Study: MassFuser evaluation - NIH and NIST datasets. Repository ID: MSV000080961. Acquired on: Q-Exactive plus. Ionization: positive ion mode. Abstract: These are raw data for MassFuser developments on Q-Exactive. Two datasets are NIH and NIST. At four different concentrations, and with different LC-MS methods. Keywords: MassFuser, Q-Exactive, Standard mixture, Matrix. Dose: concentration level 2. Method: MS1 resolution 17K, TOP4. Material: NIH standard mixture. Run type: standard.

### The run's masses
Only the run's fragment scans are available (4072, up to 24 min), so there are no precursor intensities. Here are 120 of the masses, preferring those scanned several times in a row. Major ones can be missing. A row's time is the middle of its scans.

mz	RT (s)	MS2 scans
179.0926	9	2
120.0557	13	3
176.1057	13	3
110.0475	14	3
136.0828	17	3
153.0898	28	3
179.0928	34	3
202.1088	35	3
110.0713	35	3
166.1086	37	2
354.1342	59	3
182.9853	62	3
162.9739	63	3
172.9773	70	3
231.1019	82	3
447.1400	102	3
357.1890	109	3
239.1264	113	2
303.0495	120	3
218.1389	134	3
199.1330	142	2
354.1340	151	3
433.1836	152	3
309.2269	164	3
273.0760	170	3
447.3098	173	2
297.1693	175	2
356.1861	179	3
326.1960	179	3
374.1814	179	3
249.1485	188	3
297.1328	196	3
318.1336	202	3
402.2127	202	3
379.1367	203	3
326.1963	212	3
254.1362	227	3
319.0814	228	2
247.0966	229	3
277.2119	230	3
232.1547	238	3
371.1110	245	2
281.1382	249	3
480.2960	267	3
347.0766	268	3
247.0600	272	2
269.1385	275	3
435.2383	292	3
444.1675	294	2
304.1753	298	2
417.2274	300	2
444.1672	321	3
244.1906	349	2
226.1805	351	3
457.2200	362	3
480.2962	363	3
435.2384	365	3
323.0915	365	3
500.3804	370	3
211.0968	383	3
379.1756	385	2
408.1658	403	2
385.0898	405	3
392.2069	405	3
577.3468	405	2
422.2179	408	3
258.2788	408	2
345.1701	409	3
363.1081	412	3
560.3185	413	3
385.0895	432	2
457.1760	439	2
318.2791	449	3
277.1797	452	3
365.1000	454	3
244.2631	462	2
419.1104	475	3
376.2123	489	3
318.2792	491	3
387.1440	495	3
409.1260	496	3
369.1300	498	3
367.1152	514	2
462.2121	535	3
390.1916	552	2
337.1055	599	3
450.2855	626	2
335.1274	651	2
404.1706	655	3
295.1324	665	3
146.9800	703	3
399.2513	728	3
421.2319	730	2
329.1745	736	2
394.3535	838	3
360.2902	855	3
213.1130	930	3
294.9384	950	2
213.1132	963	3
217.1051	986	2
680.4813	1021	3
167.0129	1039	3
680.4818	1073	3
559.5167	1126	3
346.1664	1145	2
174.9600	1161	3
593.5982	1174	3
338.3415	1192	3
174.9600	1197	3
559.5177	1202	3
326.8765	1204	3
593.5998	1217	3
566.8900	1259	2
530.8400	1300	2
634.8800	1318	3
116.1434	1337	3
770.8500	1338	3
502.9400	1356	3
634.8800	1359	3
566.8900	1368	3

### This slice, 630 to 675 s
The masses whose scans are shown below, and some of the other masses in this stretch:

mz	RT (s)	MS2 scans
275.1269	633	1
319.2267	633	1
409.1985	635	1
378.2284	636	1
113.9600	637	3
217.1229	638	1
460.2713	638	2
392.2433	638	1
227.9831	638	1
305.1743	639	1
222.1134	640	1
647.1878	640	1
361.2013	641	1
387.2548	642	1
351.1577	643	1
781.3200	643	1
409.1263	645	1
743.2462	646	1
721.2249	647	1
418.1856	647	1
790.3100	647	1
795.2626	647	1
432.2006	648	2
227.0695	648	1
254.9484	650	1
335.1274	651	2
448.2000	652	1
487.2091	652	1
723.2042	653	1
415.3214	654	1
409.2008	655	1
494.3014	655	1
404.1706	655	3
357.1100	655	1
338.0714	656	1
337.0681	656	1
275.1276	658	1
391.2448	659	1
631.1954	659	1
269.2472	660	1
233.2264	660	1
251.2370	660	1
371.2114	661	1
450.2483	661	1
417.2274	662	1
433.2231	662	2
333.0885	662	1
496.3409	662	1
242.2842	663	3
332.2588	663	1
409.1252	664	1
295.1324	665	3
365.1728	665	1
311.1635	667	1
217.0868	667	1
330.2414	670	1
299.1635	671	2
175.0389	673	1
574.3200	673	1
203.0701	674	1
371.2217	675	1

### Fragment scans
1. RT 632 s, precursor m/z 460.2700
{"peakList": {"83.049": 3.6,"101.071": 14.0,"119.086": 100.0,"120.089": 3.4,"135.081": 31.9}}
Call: Ion formula probably C26H38NO6+. This ion alone may not settle the call. Confidence 0.58.
Assigned peaks:
  m/z 119.086 C9H11+
  m/z 135.081 C9H11O+

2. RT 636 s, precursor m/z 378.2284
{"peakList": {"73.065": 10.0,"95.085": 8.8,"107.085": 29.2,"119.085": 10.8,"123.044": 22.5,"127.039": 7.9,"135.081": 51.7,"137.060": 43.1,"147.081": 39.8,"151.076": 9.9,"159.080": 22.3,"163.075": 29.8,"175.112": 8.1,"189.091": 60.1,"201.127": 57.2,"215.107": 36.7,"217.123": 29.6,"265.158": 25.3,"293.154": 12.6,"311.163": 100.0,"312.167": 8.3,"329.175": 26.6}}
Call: C21H32NO5+; most likely C21H28O5 as [M+NH4]+. No structure assigned. Confidence 0.97.
Candidates for C21H28O5 [M+NH4]+, with the chance of each:
  COC1(CC(C)=CCCC(C)=CC2CC(C)=CC(=O)O2)C=C(C)C(=O)O1 (in silico), p=0.08
  COC1(CC(C)=CCCC(C)=CCC(O)c2ccoc2)C=C(C)C(=O)O1 (in silico), p=0.04
  something else, p=0.88
Assigned peaks:
  m/z 73.065 C4H9O+
  m/z 95.085 C7H11+
  m/z 107.085 C8H11+
  m/z 119.085 C9H11+
  m/z 123.044 C7H7O2+
  m/z 127.039 C6H7O3+
  m/z 135.081 C9H11O+
  m/z 137.060 C8H9O2+
  m/z 147.081 C10H11O+
  m/z 151.076 C9H11O2+
  m/z 159.080 C11H11O+
  m/z 163.075 C10H11O2+
  m/z 175.112 C12H15O+
  m/z 189.091 C12H13O2+
  m/z 201.127 C14H17O+
  m/z 215.107 C14H15O2+
  m/z 217.123 C14H17O2+
  m/z 265.158 C19H21O+
  m/z 293.154 C20H21O2+
  m/z 311.163 C20H23O3+
  m/z 329.175 C20H25O4+

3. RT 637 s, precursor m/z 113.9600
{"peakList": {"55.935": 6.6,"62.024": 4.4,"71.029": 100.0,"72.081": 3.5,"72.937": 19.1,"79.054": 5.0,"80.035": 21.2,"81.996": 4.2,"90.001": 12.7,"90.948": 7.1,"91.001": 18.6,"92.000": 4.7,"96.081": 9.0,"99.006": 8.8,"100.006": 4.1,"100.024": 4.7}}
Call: Not annotated.

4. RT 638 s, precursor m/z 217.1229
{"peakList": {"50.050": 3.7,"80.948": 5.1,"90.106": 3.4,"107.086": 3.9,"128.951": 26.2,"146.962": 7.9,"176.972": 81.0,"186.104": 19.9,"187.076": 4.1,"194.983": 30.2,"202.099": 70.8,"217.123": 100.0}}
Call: The ion is C14H17O2+. This scan alone may not settle the call.

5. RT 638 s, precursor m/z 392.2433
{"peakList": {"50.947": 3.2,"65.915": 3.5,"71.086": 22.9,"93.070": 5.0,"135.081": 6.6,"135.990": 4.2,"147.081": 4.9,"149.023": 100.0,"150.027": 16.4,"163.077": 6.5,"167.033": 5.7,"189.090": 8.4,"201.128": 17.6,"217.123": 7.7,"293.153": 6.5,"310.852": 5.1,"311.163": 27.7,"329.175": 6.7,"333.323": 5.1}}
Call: Ion formula probably C22H34NO5+. Confidence 0.83.
Assigned peaks:
  m/z 71.086 C5H11+
  m/z 93.070 C7H9+
  m/z 135.081 C9H11O+
  m/z 147.081 C10H11O+
  m/z 149.023 C8H5O3+
  m/z 167.033 C8H7O4+
  m/z 189.090 C12H13O2+
  m/z 201.128 C14H17O+
  m/z 217.123 C14H17O2+
  m/z 293.153 C20H21O2+
  m/z 311.163 C20H23O3+
  m/z 329.175 C20H25O4+

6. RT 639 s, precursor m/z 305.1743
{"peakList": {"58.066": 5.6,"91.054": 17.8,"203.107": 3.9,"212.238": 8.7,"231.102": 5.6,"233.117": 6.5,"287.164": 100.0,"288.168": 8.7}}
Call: Tentative: 4-methoxy-6-pentyl-2-prop-1-en-2-yl-2,3-dihydro-1-benzofuran-7-carboxylic acid (C18H24O4, [M+H]+), C(CC)CCc1cc(OC)c2c(c1C(=O)O)OC(C(=C)C)C2, or a close isomer.
Assigned peaks:
  m/z 91.054 C7H7+
  m/z 203.107 C13H15O2+
  m/z 231.102 C14H15O3+
  m/z 233.117 C14H17O3+
  m/z 287.164 C18H23O3+

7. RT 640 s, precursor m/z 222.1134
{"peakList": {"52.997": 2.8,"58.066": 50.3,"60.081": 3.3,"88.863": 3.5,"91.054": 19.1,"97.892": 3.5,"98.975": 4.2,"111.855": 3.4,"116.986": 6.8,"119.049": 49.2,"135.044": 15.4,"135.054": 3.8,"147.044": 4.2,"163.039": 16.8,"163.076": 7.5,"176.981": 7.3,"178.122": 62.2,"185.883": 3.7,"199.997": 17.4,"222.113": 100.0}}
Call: The ion is C12H16NO3+. Confidence 1.00.
Candidates for C12H16NO3 [M]+, with the chance of each:
  C[N+](C)(C)CC(=O)c1ccc(C(=O)O)cc1 (in silico), p=0.09
  C[N+](C)(C)C(C(=O)O)C(=O)c1ccccc1 (in silico), p=0.07
  something else, p=0.84
Assigned peaks:
  m/z 58.066 C3H8N+
  m/z 60.081 C3H10N+
  m/z 91.054 C7H7+
  m/z 119.049 C8H7O+
  m/z 135.044 C8H7O2+
  m/z 147.044 C9H7O2+
  m/z 163.039 C9H7O3+
  m/z 163.076 C10H11O2+
  m/z 178.122 C11H16NO+
  m/z 222.113 precursor

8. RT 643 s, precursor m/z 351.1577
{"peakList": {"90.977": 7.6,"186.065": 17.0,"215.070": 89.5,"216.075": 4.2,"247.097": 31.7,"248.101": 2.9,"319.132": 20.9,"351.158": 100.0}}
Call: The ion is C22H23O4+. Confidence 0.99.
Assigned peaks:
  m/z 215.070 C13H11O3+
  m/z 247.097 C14H15O4+
  m/z 319.132 C21H19O3+
  m/z 351.158 precursor

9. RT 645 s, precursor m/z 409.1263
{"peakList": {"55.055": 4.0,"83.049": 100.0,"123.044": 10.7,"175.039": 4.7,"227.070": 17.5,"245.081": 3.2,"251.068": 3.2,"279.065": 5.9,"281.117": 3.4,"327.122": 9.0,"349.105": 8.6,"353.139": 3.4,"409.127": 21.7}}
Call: The ion is C21H22NaO7+. Confidence 1.00. Class: Coumarins and derivatives.
Assigned peaks:
  m/z 83.049 C5H7O+
  m/z 123.044 C7H7O2+
  m/z 175.039 C10H7O3+
  m/z 227.070 C14H11O3+
  m/z 279.065 C17H11O4+
  m/z 327.122 C19H19O5+
  m/z 349.105 C19H18NaO5+
  m/z 409.127 precursor

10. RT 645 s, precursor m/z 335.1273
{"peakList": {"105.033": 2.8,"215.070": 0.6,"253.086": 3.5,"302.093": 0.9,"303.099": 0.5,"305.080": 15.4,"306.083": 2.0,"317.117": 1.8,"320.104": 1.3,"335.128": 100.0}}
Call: Level 2: Isopongaflavone | C21H18O4 | [M+H]+ | COc1cc2c(c3oc(-c4ccccc4)cc(=O)c13)C=CC(C)(C)O2 Alternative with the same formula: pongaflavone (COc1c(-c2ccccc2)oc2c3c(ccc2c1=O)OC(C)(C)C=C3).
Assigned peaks:
  m/z 105.033 C7H5O+
  m/z 215.070 C13H11O3+
  m/z 305.080 C19H13O4+
  m/z 317.117 C21H17O3+
  m/z 335.128 precursor

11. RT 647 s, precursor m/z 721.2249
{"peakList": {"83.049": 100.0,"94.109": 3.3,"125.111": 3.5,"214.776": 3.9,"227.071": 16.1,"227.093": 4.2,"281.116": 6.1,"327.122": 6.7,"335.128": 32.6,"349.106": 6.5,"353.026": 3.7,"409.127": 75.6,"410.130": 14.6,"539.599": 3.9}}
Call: Low-mass fragments fit 83.049 C5H7O+. Formula candidates: C39H38NaO12+ 0.10.

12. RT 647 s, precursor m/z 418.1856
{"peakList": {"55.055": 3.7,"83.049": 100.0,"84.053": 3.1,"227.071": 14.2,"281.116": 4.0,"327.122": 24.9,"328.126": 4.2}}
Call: C22H28NO7+; most likely C22H24O7 as [M+NH4]+. No structure assigned. Confidence 0.99.
Candidates for C22H24O7 [M+NH4]+, with the chance of each:
  CCC(=O)OC1c2c(ccc3ccc(=O)oc23)OC(C)(C)C1OC(=O)C=C(C)C (in silico), p=0.17
  CC=C(C)C(=O)OC1C(OC(=O)CC)c2c(ccc3ccc(=O)oc23)OC1(C)C (in silico), p=0.05
  something else, p=0.78
Assigned peaks:
  m/z 83.049 C5H7O+
  m/z 227.071 C14H11O3+
  m/z 327.122 C19H19O5+

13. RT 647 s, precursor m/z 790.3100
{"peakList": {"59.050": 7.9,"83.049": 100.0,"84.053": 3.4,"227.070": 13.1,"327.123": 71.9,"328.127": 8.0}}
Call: [2M+NH4]+ of C21H22O7; probably CC=C(C)C(=O)OC1c2c(ccc3ccc(=O)oc23)OC(C)(C)C1OC(C)=O or a near isomer. This ion alone may not settle the call. Confidence 0.71.
Assigned peaks:
  m/z 59.050 C3H7O+
  m/z 83.049 C5H7O+
  m/z 227.070 C14H11O3+
  m/z 327.123 C19H19O5+

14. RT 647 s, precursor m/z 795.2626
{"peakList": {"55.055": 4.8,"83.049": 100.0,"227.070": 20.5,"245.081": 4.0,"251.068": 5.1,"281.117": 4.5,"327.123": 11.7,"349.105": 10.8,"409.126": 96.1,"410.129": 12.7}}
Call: Appears at about the same time as scan 13, and the two masses fit one molecule, C21H22O7, as [2M+NH4]+ there and [2M+Na]+ here. The ion is then C42H44NaO14+.
Assigned peaks:
  m/z 55.055 C4H7+
  m/z 83.049 C5H7O+
  m/z 227.070 C14H11O3+
  m/z 245.081 C14H13O4+
  m/z 251.068 C14H12NaO3+
  m/z 281.117 C18H17O3+
  m/z 327.123 C19H19O5+
  m/z 349.105 C19H18NaO5+
  m/z 409.126 C21H22NaO7+

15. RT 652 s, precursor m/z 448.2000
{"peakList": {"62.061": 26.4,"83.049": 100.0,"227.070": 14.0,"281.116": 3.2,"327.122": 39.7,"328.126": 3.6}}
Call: The ion is C23H30NO8+. Confidence 0.98.
Assigned peaks:
  m/z 83.049 C5H7O+
  m/z 227.070 C14H11O3+
  m/z 327.122 C19H19O5+

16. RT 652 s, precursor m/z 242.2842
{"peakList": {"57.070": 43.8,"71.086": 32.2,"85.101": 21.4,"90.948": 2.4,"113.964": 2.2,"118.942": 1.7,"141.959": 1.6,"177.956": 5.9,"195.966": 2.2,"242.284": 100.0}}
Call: The ion is C16H36N+. Confidence 1.00.
Assigned peaks:
  m/z 57.070 C4H9+
  m/z 71.086 C5H11+
  m/z 85.101 C6H13+
  m/z 242.284 precursor

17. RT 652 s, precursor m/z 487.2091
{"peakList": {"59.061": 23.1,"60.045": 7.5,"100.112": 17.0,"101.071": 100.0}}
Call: Low-mass fragments fit 101.071 C4H9N2O+, 100.112 C6H14N+, 60.045 C2H6NO+, 59.061 C2H7N2+.

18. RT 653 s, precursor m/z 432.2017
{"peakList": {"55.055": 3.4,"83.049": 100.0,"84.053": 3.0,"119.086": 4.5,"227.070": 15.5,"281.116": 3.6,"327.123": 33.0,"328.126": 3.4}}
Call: [M+NH4]+ of C23H26O7; best candidate, uncertain: CC(C)=CC(=O)OC1C(OC(=O)C(C)C)c2c(ccc3ccc(=O)oc23)OC1(C)C. Confidence 0.55.
Candidates for C23H26O7 [M+NH4]+, with the chance of each:
  CC(C)=CC(=O)OC1C(OC(=O)C(C)C)c2c(ccc3ccc(=O)oc23)OC1(C)C, p=0.55
  CC(C)=CC(=O)OC1c2c(ccc3ccc(=O)oc23)OC(C)(C)C1OC(=O)C(C)C, p=0.04
  something else, p=0.41
Assigned peaks:
  m/z 83.049 C5H7O+
  m/z 119.086 C9H11+
  m/z 227.070 C14H11O3+
  m/z 327.123 C19H19O5+

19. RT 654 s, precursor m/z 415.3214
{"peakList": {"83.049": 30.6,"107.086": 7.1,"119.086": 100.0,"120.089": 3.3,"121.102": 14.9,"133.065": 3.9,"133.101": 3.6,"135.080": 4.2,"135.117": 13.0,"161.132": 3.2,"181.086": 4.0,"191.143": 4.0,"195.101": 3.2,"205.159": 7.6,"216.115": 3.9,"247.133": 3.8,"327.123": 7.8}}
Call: The ion is C27H43O3+. Confidence 0.99.
Assigned peaks:
  m/z 83.049 C5H7O+
  m/z 107.086 C8H11+
  m/z 119.086 C9H11+
  m/z 121.102 C9H13+
  m/z 135.080 C9H11O+
  m/z 135.117 C10H15+
  m/z 181.086 C10H13O3+
  m/z 191.143 C13H19O+
  m/z 205.159 C14H21O+

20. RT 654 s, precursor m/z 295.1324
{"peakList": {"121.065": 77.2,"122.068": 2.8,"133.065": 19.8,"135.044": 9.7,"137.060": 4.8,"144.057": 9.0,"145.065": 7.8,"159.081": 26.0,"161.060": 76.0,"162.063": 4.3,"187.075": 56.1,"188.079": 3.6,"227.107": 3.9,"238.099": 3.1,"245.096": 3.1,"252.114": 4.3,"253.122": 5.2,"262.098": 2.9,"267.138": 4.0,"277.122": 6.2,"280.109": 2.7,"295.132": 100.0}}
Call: 1,5-bis(4-methoxyphenyl)penta-1,4-dien-3-one, C19H18O3, [M+H]+, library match (level 2). SMILES COc1ccc(C=CC(=O)C=Cc2ccc(OC)cc2)cc1 Regioisomers cannot be ruled out by MS2.
Assigned peaks:
  m/z 121.065 C8H9O+
  m/z 133.065 C9H9O+ (*C=Cc1ccc(OC)cc1)
  m/z 135.044 C8H7O2+
  m/z 137.060 C8H9O2+
  m/z 144.057 C10H8O+•
  m/z 145.065 C10H9O+
  m/z 159.081 C11H11O+
  m/z 161.060 C10H9O2+ (*C(=O)C=Cc1ccc(OC)cc1)
  m/z 187.075 C12H11O2+ (*C=CC(=O)C=Cc1ccc(OC)cc1)
  m/z 227.107 C15H15O2+
  m/z 245.096 C18H13O+
  m/z 253.122 C17H17O2+
  m/z 267.138 C18H19O2+
  m/z 277.122 C19H17O2+
  m/z 295.132 precursor

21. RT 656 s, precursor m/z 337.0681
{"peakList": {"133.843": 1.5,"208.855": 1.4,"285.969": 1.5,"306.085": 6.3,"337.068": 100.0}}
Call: Ion formula probably C17H14NaO6+.

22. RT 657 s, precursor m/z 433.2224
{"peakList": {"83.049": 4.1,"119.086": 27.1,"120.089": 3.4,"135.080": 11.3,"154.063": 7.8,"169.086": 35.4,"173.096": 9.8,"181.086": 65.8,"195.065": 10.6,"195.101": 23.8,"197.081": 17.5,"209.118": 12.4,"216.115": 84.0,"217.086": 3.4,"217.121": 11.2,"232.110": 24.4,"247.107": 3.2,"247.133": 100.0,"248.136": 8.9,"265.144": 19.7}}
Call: 3,4-dimethyl-2,5-bis(3,4,5-trimethoxyphenyl)oxolane, C24H32O7, [M+H]+, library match (level 2). SMILES C1(C)C(c2cc(OC)c(OC)c(OC)c2)OC(c2cc(OC)c(OC)c(OC)c2)C1C Regioisomers cannot be ruled out by MS2.
Assigned peaks:
  m/z 169.086 C9H13O3+ (*c1cc(OC)c(OC)c(OC)c1)
  m/z 173.096 C12H13O+
  m/z 181.086 C10H13O3+
  m/z 195.065 C10H11O4+
  m/z 195.101 C11H15O3+
  m/z 197.081 C10H13O4+
  m/z 209.118 C12H17O3+
  m/z 216.115 C14H16O2+•
  m/z 217.086 C13H13O3+
  m/z 232.110 C14H16O3+•
  m/z 247.133 C15H19O3+
  m/z 265.144 C15H21O4+ (*C1OC(c2cc(OC)c(OC)c(OC)c2)C(C)C1C)

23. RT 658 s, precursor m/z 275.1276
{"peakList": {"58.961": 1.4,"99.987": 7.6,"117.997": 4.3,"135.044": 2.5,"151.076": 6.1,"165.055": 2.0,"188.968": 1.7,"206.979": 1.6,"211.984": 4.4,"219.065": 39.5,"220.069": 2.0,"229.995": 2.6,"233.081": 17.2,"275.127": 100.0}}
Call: C16H19O4+; most likely C16H18O4 as [M+H]+. No structure assigned. Confidence 0.96.
Assigned peaks:
  m/z 135.044 C8H7O2+
  m/z 151.076 C9H11O2+
  m/z 165.055 C9H9O3+
  m/z 219.065 C12H11O4+
  m/z 233.081 C13H13O4+
  m/z 275.127 precursor

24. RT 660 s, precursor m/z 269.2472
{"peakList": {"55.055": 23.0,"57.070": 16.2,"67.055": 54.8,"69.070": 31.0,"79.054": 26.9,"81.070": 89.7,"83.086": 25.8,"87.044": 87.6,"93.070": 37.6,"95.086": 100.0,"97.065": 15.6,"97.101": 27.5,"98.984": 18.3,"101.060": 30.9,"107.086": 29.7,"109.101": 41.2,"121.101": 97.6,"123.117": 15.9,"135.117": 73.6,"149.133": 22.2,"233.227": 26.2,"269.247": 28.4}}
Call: The ion is C17H33O2+. Confidence 1.00.
Assigned peaks:
  m/z 55.055 C4H7+
  m/z 57.070 C4H9+
  m/z 67.055 C5H7+
  m/z 69.070 C5H9+
  m/z 79.054 C6H7+
  m/z 81.070 C6H9+
  m/z 83.086 C6H11+
  m/z 87.044 C4H7O2+
  m/z 93.070 C7H9+
  m/z 95.086 C7H11+
  m/z 97.065 C6H9O+
  m/z 97.101 C7H13+
  m/z 101.060 C5H9O2+
  m/z 107.086 C8H11+
  m/z 109.101 C8H13+
  m/z 121.101 C9H13+
  m/z 123.117 C9H15+
  m/z 135.117 C10H15+
  m/z 233.227 C17H29+
  m/z 269.247 precursor

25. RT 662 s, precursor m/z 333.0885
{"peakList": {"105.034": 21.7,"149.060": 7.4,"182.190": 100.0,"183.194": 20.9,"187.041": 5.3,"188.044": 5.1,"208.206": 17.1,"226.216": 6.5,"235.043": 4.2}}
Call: Comes out with scan 20, and together they fit one molecule, C19H18O3, as [M+H]+ there and [M+K]+ here. The ion is then C19H18KO3+.

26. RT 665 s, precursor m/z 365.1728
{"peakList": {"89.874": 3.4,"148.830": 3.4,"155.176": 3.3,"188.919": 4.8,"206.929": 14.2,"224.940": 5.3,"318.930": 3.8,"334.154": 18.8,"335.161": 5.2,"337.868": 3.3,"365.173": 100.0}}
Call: Ion formula probably C21H26NaO4+.

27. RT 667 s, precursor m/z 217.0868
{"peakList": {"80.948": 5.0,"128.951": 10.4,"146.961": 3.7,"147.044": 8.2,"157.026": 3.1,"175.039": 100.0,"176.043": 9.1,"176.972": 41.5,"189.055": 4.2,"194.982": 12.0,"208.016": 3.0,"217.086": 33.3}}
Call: Ion formula probably C13H13O3+. Confidence 0.73.
Assigned peaks:
  m/z 147.044 C9H7O2+
  m/z 175.039 C10H7O3+
  m/z 189.055 C11H9O3+
  m/z 217.086 precursor

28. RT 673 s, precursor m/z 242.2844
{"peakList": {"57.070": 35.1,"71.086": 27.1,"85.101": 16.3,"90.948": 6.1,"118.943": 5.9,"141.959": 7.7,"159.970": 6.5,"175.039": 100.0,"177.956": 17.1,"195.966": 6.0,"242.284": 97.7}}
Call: The ion is C16H36N+.

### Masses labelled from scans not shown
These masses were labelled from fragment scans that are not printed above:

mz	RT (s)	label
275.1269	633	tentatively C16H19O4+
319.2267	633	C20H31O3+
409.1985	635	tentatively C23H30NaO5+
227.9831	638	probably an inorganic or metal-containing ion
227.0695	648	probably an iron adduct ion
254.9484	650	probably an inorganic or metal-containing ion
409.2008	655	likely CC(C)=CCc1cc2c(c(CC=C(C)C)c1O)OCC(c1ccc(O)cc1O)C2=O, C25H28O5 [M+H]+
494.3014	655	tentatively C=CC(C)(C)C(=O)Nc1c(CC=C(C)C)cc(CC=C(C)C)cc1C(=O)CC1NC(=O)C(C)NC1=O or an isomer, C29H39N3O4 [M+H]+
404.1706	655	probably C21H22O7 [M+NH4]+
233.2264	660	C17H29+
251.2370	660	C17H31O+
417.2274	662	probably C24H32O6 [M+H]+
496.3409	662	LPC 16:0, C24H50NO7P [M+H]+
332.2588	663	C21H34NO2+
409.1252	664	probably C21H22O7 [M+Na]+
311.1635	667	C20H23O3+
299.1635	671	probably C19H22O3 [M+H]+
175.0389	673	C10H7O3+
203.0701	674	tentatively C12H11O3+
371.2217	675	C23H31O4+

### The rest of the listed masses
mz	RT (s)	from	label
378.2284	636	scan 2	probably C21H28O5 [M+NH4]+
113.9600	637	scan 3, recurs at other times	unknown (perhaps background, or a peak's tail)
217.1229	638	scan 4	probably C14H17O2+
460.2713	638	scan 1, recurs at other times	tentatively C26H38NO6+ (perhaps background, or a peak's tail)
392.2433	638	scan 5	tentatively C22H34NO5+
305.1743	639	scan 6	tentatively 4-methoxy-6-pentyl-2-prop-1-en-2-yl-2,3-dihydro-1-benzofuran-7-carboxylic acid or an isomer, C18H24O4 [M+H]+
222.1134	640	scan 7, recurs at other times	C12H16NO3+ (perhaps background, or a peak's tail)
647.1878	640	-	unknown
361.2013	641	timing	probably [M+H]+ of the molecule that gives 378.2284 (C21H28O5)
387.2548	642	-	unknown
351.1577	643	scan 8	C22H23O4+
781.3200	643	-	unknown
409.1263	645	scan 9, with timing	probably [M+Na]+ of the molecule that gives 790.3100 (C21H22O7)
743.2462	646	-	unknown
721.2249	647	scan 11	unknown
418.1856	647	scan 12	probably C22H24O7 [M+NH4]+
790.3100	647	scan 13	likely CC=C(C)C(=O)OC1c2c(ccc3ccc(=O)oc23)OC(C)(C)C1OC(C)=O or an isomer, C21H22O7 [2M+NH4]+
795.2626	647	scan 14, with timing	probably [2M+Na]+ of the molecule that gives 790.3100 (C21H22O7)
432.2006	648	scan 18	tentatively CC(C)=CC(=O)OC1C(OC(=O)C(C)C)c2c(ccc3ccc(=O)oc23)OC1(C)C, C23H26O7 [M+NH4]+
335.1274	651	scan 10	putatively Isopongaflavone or an isomer, C21H18O4 [M+H]+
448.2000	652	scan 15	C23H30NO8+
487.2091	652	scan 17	unknown
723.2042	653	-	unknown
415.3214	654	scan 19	C27H43O3+
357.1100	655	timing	probably [M+Na]+ of the molecule that gives 335.1274 (putatively Isopongaflavone or an isomer)
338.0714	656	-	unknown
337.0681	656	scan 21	tentatively C17H14NaO6+
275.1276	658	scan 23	probably C16H18O4 [M+H]+
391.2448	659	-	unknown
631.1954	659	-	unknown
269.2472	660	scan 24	C17H33O2+
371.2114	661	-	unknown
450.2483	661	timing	probably [M+NH4]+ of the molecule that gives 433.2231 (C24H32O7)
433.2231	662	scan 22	putatively 3,4-dimethyl-2,5-bis(3,4,5-trimethoxyphenyl)oxolane, C24H32O7 [M+H]+
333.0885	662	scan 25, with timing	probably [M+K]+ of the molecule that gives 295.1324 (putatively 1,5-bis(4-methoxyphenyl)penta-1,4-dien-3-one)
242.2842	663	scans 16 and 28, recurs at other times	C16H36N+ (perhaps background, or a peak's tail)
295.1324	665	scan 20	putatively 1,5-bis(4-methoxyphenyl)penta-1,4-dien-3-one, C19H18O3 [M+H]+
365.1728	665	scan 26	tentatively C21H26NaO4+
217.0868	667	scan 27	tentatively C13H13O3+
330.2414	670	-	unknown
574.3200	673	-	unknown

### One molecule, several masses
- At 636 s, 2 masses probably come from one molecule, C21H28O5: 378.2284 [M+NH4]+ and 361.2013 [M+H]+.
- At 647 s, 3 masses probably come from one molecule, likely CC=C(C)C(=O)OC1c2c(ccc3ccc(=O)oc23)OC(C)(C)C1OC(C)=O or an isomer (C21H22O7): 790.3100 [2M+NH4]+, 409.1263 [M+Na]+ and 795.2626 [2M+Na]+.
- At 651 s, 2 masses probably come from one molecule, putatively Isopongaflavone or an isomer (C21H18O4): 335.1274 [M+H]+ and 357.1100 [M+Na]+.
- At 662 s, 2 masses probably come from one molecule, putatively 3,4-dimethyl-2,5-bis(3,4,5-trimethoxyphenyl)oxolane (C24H32O7): 433.2231 [M+H]+ and 450.2483 [M+NH4]+.
- At 665 s, 2 masses probably come from one molecule, putatively 1,5-bis(4-methoxyphenyl)penta-1,4-dien-3-one (C19H18O3): 295.1324 [M+H]+ and 333.0885 [M+K]+.